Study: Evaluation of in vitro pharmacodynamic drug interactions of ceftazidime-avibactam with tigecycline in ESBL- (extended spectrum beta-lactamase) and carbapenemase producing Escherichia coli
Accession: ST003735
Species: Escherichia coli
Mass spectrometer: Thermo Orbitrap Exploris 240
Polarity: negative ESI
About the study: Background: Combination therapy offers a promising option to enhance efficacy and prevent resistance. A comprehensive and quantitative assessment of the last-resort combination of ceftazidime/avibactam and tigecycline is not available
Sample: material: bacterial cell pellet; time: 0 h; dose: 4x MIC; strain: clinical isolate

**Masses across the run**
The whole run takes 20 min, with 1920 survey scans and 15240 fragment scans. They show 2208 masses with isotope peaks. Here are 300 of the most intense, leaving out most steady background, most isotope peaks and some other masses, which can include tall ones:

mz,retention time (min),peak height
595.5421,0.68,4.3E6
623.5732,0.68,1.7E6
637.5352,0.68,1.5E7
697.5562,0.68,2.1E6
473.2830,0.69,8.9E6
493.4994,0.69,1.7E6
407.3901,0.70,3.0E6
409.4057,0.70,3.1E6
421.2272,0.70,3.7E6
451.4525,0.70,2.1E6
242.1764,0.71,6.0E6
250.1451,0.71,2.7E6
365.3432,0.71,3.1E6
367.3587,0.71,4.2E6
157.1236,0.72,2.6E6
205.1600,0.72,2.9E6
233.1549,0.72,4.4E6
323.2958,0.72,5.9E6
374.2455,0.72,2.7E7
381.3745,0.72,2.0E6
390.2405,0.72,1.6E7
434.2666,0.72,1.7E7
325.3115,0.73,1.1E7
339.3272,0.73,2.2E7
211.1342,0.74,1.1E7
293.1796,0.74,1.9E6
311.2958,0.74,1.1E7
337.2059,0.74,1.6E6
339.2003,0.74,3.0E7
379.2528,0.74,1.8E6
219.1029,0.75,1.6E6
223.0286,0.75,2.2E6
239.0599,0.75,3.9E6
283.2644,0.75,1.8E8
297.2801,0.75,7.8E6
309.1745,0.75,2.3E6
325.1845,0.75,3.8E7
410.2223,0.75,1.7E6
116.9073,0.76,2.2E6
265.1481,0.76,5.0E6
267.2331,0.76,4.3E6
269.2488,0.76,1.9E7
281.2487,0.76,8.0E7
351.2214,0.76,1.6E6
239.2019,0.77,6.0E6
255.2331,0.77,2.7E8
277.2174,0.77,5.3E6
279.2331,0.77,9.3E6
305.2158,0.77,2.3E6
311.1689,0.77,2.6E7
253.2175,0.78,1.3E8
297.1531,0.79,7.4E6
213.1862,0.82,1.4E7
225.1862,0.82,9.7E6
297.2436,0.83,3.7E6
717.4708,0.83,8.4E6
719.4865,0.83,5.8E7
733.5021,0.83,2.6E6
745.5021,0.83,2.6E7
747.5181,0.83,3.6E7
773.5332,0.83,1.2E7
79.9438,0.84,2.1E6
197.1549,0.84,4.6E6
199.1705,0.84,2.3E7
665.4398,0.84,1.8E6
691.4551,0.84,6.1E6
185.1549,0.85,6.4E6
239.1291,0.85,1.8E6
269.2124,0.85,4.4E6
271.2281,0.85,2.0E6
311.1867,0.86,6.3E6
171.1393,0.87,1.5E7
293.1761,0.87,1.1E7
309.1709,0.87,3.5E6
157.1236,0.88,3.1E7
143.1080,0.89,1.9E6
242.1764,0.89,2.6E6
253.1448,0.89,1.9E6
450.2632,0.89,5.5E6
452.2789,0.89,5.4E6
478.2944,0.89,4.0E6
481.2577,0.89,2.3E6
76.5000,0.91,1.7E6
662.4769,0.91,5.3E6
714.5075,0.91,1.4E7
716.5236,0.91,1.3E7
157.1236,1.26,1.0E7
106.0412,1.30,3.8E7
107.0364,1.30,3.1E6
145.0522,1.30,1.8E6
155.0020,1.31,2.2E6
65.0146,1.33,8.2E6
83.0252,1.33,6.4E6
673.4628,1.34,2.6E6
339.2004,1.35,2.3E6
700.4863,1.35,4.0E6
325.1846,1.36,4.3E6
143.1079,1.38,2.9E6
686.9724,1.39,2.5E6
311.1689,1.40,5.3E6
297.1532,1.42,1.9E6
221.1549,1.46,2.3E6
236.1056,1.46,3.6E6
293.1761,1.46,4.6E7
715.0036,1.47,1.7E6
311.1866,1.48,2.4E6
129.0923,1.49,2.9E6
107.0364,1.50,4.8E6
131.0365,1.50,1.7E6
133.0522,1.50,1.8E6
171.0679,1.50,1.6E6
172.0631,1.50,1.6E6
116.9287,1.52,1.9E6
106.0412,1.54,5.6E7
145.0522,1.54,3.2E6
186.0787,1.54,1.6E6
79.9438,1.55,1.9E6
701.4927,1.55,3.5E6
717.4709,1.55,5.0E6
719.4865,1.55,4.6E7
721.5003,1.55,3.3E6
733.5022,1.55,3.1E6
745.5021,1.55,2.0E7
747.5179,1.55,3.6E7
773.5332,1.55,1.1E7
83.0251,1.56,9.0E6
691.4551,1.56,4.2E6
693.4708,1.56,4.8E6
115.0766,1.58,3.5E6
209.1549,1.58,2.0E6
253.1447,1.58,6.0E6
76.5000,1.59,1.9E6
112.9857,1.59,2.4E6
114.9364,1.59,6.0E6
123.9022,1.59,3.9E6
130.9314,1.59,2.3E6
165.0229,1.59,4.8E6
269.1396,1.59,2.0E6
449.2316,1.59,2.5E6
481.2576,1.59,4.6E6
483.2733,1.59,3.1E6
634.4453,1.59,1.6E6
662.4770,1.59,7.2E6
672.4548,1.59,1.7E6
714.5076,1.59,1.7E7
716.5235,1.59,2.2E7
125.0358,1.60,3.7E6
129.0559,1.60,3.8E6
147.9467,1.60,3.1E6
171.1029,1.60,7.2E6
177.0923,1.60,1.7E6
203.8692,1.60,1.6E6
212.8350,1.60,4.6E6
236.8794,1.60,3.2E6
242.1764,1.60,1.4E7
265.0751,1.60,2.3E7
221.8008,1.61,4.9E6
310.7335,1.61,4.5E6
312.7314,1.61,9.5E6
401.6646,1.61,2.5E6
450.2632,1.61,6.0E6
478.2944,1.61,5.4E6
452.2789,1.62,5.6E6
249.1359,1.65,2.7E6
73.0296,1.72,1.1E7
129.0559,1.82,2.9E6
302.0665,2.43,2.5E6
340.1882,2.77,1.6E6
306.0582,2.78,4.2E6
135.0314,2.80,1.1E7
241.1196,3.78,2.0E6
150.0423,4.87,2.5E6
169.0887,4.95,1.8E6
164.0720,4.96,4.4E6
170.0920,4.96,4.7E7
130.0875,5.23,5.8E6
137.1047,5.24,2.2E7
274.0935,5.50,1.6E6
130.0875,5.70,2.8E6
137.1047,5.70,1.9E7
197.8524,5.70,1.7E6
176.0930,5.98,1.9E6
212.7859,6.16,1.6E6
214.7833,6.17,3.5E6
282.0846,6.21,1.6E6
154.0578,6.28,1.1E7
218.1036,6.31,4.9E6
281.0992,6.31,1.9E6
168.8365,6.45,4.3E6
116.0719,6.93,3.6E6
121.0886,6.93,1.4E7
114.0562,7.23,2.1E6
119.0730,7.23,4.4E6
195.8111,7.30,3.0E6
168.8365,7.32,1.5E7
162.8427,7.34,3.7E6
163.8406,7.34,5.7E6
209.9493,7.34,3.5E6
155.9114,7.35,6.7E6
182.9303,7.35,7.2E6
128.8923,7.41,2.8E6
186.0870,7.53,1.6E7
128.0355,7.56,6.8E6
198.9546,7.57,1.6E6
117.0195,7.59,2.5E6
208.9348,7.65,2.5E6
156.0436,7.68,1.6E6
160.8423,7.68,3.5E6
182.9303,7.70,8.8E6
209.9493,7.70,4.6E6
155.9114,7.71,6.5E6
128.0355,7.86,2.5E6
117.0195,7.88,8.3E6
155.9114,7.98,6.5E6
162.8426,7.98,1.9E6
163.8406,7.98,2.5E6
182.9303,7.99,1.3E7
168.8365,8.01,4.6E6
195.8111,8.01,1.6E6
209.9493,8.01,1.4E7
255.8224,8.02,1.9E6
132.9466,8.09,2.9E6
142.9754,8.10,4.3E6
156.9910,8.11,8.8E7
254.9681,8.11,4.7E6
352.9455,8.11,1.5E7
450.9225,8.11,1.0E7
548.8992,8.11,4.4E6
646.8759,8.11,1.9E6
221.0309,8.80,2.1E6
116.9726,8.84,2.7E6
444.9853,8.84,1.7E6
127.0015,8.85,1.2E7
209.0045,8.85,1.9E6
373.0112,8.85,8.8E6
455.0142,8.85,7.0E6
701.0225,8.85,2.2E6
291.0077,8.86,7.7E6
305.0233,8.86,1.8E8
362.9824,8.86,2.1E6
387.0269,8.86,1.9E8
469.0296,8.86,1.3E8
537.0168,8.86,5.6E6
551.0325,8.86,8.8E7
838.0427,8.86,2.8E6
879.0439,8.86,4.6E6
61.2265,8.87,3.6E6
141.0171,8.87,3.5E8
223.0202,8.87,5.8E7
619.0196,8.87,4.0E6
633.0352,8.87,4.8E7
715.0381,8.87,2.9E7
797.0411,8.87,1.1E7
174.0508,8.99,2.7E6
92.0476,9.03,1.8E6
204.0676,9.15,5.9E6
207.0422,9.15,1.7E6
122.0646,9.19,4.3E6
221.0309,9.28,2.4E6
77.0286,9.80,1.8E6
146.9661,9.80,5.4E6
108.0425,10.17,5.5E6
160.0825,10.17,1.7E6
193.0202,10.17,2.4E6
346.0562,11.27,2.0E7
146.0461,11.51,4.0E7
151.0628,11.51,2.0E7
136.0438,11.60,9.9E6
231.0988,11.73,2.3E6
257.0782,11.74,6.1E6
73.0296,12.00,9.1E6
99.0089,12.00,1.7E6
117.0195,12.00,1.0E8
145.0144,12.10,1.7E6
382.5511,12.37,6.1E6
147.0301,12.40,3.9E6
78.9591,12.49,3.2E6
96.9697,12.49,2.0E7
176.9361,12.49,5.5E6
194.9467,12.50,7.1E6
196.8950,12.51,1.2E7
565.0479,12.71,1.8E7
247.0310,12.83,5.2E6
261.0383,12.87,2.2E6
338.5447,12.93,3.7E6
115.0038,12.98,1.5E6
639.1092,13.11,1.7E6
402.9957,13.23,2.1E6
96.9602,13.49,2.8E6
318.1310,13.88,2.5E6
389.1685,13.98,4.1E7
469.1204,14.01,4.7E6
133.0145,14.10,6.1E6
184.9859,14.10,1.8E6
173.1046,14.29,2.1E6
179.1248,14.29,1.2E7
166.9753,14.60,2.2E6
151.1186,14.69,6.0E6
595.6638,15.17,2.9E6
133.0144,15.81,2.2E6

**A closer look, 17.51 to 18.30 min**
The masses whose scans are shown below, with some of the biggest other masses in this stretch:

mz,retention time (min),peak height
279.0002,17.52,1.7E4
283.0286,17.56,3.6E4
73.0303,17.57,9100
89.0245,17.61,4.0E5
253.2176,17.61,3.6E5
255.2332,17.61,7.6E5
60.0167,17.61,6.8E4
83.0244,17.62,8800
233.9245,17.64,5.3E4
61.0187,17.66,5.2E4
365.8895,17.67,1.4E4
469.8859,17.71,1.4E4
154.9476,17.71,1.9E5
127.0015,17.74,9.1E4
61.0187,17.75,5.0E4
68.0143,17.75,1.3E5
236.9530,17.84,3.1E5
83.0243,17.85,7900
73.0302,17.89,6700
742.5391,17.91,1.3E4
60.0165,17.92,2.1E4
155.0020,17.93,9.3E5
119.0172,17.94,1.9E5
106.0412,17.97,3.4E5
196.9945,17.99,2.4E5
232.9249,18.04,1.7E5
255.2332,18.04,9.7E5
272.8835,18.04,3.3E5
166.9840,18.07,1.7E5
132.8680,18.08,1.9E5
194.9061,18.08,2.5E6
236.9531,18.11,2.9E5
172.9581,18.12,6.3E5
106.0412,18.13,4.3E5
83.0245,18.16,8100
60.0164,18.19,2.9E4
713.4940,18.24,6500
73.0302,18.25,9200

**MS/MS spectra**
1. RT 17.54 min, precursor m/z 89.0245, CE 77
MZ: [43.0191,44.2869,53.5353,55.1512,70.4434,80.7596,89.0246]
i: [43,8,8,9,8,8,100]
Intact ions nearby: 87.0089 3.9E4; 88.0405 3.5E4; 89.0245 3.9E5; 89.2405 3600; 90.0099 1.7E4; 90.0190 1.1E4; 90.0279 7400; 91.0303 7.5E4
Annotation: The ion is C3H5O3-. This scan alone may not settle the call. Estimated probability 0.98.
Assigned peaks:
  43.0191 = C2H3O- (CH2O2 lost)
  89.0246 = C3H5O3- precursor

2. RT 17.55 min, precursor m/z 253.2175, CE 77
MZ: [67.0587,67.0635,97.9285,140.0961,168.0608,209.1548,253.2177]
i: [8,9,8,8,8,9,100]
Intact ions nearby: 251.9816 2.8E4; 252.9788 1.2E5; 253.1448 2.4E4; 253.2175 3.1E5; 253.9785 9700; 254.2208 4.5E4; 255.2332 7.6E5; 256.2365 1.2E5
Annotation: Best ion formula, uncertain: C16H29O2-.

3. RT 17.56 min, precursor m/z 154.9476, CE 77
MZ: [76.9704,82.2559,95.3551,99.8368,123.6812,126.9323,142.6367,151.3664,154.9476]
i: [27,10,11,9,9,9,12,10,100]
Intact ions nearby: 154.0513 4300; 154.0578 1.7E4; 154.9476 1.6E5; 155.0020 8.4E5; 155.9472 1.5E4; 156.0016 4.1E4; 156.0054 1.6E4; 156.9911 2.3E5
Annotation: The ion is C2H3O4S2-. This scan alone may not settle the call. The spectrum may be mixed.

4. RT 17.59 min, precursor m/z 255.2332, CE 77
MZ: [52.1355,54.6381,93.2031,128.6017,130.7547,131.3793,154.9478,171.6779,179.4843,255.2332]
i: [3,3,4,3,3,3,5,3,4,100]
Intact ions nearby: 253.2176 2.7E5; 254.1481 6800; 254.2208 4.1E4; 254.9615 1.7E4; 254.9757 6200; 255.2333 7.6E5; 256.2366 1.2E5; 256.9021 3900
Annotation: The ion is C16H31O2-. This scan alone may not settle the call.

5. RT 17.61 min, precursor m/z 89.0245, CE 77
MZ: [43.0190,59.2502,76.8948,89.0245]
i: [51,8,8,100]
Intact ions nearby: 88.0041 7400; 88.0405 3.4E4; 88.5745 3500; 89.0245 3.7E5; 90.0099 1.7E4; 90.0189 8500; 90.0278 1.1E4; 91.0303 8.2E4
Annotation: The ion is C3H5O3-. This scan alone may not settle the call. Estimated probability 0.98.
Assigned peaks:
  43.0190 = C2H3O- (CH2O2 lost)
  89.0245 = C3H5O3- precursor

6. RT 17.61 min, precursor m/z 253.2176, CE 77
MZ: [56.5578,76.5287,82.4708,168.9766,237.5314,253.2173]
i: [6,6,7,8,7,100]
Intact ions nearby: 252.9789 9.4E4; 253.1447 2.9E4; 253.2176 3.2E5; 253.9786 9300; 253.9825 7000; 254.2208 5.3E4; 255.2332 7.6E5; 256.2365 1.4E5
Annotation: The ion is C16H29O2-. This scan alone may not settle the call.

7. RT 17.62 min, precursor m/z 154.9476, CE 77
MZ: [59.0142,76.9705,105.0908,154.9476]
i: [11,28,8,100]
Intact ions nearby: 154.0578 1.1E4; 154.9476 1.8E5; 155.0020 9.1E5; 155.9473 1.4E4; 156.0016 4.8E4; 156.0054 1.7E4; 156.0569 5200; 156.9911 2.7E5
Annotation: The ion is C2H3O4S2-. This scan alone may not settle the call. Estimated probability 0.92. The spectrum may be mixed.
Assigned peaks:
  59.0142 = C2H3O2- (O2S2 lost)
  76.9705 = CHO2S- (CH2O2S lost)
  154.9476 = C2H3O4S2- precursor

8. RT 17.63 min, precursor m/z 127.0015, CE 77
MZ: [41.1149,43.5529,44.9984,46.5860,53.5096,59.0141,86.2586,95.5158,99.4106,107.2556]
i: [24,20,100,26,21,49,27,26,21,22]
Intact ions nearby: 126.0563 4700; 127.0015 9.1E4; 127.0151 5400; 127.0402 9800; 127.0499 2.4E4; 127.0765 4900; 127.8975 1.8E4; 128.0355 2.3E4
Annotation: Likely salt cluster ion: C3H4O4Na-. Estimated probability 0.97.

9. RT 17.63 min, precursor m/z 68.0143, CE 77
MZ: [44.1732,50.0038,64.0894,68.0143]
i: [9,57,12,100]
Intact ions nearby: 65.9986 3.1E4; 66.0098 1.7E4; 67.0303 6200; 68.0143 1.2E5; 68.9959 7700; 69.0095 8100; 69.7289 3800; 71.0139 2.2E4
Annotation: Likely formula C3H3NO ([M-H]-, ion C3H2NO-). This scan alone may not settle the call. Estimated probability 0.85.
Assigned peaks:
  50.0038 = C3N- (H2O lost)
  68.0143 = C3H2NO- precursor

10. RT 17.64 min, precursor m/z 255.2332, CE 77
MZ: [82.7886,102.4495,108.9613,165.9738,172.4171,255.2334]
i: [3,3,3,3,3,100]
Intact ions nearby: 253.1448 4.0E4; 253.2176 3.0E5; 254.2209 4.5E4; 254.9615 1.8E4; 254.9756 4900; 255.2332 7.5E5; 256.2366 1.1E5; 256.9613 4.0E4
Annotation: Best ion formula, uncertain: C16H31O2-. This scan alone may not settle the call.

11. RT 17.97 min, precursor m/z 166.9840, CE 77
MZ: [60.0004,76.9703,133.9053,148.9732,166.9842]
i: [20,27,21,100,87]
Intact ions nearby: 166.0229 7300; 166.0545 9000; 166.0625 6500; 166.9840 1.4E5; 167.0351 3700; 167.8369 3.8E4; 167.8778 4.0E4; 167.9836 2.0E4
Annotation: Reads as inorganic or metal-containing ion. Estimated probability 0.65.

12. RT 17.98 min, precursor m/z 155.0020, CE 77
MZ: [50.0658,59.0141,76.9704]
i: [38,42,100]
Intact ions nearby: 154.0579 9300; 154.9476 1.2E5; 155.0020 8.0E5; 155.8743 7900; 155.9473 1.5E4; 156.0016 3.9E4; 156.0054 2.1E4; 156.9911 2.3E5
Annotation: Best ion formula, uncertain: C3H7O5S-. Estimated probability 0.62.
Assigned peaks:
  59.0141 = C2H3O2- (CH4O3S lost)
  76.9704 = CHO2S- (C2H6O3 lost)
Chance of each structure for C3H8O5S [M-H]-:
  methyl 2,2-dihydroxyethanesulfonate, COS(=O)(=O)CC(O)O (12%)
  other (88%)

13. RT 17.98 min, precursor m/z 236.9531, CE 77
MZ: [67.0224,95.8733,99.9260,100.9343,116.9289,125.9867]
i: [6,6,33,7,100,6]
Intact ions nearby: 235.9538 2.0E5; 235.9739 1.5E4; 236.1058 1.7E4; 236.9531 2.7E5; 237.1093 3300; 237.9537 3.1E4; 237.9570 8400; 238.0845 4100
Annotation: Reads as inorganic or metal-containing ion. This scan alone may not settle the call. Estimated probability 0.78.

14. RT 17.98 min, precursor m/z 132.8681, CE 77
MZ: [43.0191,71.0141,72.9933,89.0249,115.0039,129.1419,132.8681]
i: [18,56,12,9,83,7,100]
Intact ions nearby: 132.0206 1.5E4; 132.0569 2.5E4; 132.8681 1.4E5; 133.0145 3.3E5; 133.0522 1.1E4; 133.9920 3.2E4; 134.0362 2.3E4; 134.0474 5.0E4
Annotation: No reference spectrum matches. No confident formula. The spectrum may be mixed.

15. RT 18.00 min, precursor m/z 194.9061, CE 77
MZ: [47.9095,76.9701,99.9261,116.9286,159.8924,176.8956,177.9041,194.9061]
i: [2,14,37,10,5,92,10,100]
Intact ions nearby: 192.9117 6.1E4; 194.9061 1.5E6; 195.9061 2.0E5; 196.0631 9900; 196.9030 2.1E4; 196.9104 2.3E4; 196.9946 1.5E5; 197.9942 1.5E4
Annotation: Reads as inorganic or metal-containing ion. Estimated probability 0.80.

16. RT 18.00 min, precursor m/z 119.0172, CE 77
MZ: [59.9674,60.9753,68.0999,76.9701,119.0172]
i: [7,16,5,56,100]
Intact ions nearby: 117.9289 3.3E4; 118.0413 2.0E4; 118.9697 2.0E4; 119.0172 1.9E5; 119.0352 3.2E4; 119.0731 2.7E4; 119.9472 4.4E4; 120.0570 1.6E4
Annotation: Best ion formula, uncertain: C4H7O2S-. Estimated probability 0.51.
Assigned peaks:
  60.9753 = CHOS- (C3H6O lost)
  76.9701 = CHO2S- (C3H6 lost)
  119.0172 = C4H7O2S- precursor

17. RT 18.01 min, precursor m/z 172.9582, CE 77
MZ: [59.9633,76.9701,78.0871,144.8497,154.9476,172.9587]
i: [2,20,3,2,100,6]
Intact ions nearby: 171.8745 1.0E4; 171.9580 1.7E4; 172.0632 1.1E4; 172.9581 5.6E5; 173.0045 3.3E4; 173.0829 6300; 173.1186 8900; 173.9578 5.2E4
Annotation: Best ion formula, uncertain: C2H5O5S2-. This scan alone may not settle the call. Estimated probability 0.70.
Assigned peaks:
  76.9701 = CHO2S- (CH4O3S lost)
  154.9476 = C2H3O4S2- (H2O lost)
  172.9587 = C2H5O5S2- precursor

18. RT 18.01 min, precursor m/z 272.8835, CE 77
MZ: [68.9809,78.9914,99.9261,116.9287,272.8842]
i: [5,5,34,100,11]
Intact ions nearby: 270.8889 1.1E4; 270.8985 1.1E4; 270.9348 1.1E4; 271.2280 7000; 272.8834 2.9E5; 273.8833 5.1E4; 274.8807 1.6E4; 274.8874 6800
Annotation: Reads as inorganic or metal-containing ion. Estimated probability 0.65.

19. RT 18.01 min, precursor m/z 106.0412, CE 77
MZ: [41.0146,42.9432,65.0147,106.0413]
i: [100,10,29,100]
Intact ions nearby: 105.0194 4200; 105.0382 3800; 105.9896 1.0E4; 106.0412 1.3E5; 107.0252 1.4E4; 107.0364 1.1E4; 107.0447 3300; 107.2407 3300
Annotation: Likely formula C5H5N3 ([M-H]-, ion C5H4N3-). Estimated probability 0.87.
Assigned peaks:
  65.0147 = C3HN2- (C2H3N lost)
  106.0413 = C5H4N3- precursor

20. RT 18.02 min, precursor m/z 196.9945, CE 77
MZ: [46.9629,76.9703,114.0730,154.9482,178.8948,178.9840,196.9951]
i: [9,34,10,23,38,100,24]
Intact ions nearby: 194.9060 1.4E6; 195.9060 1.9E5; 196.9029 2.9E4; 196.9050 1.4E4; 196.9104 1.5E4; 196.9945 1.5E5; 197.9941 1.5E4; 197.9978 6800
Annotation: Reads as inorganic or metal-containing ion. Estimated probability 0.80.

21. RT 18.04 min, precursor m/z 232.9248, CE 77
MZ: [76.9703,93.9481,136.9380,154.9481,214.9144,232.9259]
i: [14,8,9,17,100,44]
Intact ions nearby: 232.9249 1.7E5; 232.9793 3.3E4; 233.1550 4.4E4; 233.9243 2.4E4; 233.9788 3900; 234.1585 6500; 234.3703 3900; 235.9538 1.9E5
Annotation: Reads as inorganic or metal-containing ion. Estimated probability 0.80.

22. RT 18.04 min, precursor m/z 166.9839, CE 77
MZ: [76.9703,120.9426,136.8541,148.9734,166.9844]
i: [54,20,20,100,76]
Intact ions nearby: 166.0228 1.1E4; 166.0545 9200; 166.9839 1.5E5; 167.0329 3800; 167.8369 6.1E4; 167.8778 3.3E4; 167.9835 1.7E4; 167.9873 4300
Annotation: Reads as inorganic or metal-containing ion. Estimated probability 0.80.

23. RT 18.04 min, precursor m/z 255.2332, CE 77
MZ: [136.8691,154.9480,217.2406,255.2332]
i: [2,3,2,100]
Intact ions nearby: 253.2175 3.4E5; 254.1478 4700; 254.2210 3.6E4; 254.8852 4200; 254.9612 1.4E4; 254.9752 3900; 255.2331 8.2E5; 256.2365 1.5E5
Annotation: The ion is C16H31O2-.

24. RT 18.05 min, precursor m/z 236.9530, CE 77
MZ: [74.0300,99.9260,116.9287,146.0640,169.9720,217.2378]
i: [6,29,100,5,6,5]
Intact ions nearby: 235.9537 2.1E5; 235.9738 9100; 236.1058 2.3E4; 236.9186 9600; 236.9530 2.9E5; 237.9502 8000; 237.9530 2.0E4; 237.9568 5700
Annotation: Reads as inorganic or metal-containing ion. This scan alone may not settle the call. Estimated probability 0.78.

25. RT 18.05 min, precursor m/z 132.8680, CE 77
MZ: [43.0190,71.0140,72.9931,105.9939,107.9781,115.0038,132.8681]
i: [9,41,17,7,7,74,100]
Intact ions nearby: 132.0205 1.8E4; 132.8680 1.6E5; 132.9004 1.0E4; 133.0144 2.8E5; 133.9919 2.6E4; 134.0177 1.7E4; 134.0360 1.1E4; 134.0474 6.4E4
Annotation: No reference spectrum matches. No confident formula. The spectrum may be mixed.

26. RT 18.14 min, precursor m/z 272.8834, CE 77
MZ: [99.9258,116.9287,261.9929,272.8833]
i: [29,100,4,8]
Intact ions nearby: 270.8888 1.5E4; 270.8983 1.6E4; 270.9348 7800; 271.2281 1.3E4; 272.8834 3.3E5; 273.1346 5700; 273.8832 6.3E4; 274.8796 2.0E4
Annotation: Reads as inorganic or metal-containing ion. This scan alone may not settle the call. Estimated probability 0.78.

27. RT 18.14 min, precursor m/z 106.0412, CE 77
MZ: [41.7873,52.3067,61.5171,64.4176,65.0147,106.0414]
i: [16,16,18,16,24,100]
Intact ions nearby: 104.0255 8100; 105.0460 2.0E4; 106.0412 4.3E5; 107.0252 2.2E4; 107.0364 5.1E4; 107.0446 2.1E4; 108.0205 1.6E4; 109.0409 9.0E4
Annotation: The ion is C5H4N3-. This scan alone may not settle the call.

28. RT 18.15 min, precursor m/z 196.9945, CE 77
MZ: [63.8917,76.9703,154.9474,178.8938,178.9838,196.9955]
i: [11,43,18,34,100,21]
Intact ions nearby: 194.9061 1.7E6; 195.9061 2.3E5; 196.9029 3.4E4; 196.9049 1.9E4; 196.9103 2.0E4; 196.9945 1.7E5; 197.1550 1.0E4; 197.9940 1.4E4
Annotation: Reads as inorganic or metal-containing ion. Estimated probability 0.80.

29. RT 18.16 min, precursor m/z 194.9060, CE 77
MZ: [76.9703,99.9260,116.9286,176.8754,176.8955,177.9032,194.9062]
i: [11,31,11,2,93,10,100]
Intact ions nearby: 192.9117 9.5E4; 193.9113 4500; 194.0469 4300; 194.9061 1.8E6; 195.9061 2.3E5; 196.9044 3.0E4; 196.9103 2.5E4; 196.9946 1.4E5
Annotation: Reads as inorganic or metal-containing ion. Estimated probability 0.80.

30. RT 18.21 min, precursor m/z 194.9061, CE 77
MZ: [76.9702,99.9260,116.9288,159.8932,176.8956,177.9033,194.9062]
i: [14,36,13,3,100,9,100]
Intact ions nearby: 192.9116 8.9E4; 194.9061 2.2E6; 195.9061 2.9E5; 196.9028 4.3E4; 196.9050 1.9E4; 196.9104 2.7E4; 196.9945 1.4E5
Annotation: Reads as inorganic or metal-containing ion. Estimated probability 0.80.

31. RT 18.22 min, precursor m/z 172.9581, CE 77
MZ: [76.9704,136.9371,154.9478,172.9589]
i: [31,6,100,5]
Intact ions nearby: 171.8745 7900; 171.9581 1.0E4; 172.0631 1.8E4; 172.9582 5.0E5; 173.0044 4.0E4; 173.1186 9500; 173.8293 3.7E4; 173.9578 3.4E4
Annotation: Best ion formula, uncertain: C2H5O5S2-. This scan alone may not settle the call. Estimated probability 0.77.
Assigned peaks:
  76.9704 = CHO2S- (CH4O3S lost)
  136.9371 = C2HO3S2- (2 H2O lost)
  154.9478 = C2H3O4S2- (H2O lost)
  172.9589 = C2H5O5S2- precursor

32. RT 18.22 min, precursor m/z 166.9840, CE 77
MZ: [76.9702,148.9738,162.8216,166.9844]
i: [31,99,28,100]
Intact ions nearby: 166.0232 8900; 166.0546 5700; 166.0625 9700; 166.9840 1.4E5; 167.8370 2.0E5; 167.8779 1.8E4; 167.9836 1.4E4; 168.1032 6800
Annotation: Best ion formula, uncertain: C4H7O3S2-. This scan alone may not settle the call. Estimated probability 0.88.
Assigned peaks:
  76.9702 = CHO2S- (C3H6OS lost)
  148.9738 = C4H5O2S2- (H2O lost)
  166.9844 = C4H7O3S2- precursor
Chance of each structure for C4H8O3S2 [M-H]-:
  2,3-bis(sulfanyl)oxolane-2,4-diol, OC1COC(O)(S)C1S (5%)
  CSS(=O)(=O)C=CCO (in silico) (4%)
  2-hydroxy-2-(2-sulfanylethylsulfanyl)acetic acid, O=C(O)C(O)SCCS (3%)
  other (88%)

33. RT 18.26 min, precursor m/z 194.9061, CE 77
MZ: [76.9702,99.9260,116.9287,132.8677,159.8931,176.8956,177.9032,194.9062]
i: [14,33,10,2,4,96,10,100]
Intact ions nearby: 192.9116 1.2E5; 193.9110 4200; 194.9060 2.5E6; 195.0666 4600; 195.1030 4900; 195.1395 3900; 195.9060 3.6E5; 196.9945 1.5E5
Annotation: Reads as inorganic or metal-containing ion. Estimated probability 0.80.

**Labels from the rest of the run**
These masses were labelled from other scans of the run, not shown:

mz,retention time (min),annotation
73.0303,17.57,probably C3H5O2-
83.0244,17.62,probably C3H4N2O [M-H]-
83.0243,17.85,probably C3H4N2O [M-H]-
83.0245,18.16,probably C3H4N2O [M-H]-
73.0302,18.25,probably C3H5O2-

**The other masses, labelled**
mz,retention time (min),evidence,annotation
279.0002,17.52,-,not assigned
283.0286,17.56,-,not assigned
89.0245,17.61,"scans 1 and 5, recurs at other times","probably C3H5O3- (perhaps background, or a peak's tail)"
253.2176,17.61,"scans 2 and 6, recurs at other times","tentatively C16H29O2- (perhaps background, or a peak's tail)"
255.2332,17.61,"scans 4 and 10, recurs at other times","probably C16H31O2- (perhaps background, or a peak's tail)"
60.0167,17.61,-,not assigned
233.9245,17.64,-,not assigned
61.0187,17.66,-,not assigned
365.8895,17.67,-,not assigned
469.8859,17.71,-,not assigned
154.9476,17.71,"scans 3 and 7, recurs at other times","probably C2H3O4S2- (the spectrum may be mixed) (perhaps background, or a peak's tail)"
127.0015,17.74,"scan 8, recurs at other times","probably a salt cluster ion (perhaps background, or a peak's tail)"
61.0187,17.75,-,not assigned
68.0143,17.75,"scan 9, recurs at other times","probably C3H3NO [M-H]- (perhaps background, or a peak's tail)"
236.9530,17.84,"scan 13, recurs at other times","probably an inorganic or metal-containing ion (perhaps background, or a peak's tail)"
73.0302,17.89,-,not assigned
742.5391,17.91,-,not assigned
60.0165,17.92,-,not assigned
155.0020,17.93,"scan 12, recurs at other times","tentatively C3H7O5S- (perhaps background, or a peak's tail)"
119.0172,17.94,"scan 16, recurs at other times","tentatively C4H7O2S- (perhaps background, or a peak's tail)"
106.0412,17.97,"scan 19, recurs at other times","probably C5H5N3 [M-H]- (perhaps background, or a peak's tail)"
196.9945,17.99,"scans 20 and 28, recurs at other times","probably an inorganic or metal-containing ion (perhaps background, or a peak's tail)"
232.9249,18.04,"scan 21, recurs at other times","probably an inorganic or metal-containing ion (perhaps background, or a peak's tail)"
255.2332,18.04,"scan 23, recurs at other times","probably C16H31O2- (perhaps background, or a peak's tail)"
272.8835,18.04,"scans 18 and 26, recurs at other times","probably an inorganic or metal-containing ion (perhaps background, or a peak's tail)"
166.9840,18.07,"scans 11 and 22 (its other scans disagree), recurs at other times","probably an inorganic or metal-containing ion (perhaps background, or a peak's tail)"
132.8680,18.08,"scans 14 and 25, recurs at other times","not assigned (perhaps background, or a peak's tail)"
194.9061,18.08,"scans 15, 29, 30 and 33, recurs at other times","probably an inorganic or metal-containing ion (perhaps background, or a peak's tail)"
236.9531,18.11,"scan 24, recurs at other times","probably an inorganic or metal-containing ion (perhaps background, or a peak's tail)"
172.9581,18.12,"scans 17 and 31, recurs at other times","tentatively C2H5O5S2- (perhaps background, or a peak's tail)"
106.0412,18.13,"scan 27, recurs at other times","probably C5H4N3- (perhaps background, or a peak's tail)"
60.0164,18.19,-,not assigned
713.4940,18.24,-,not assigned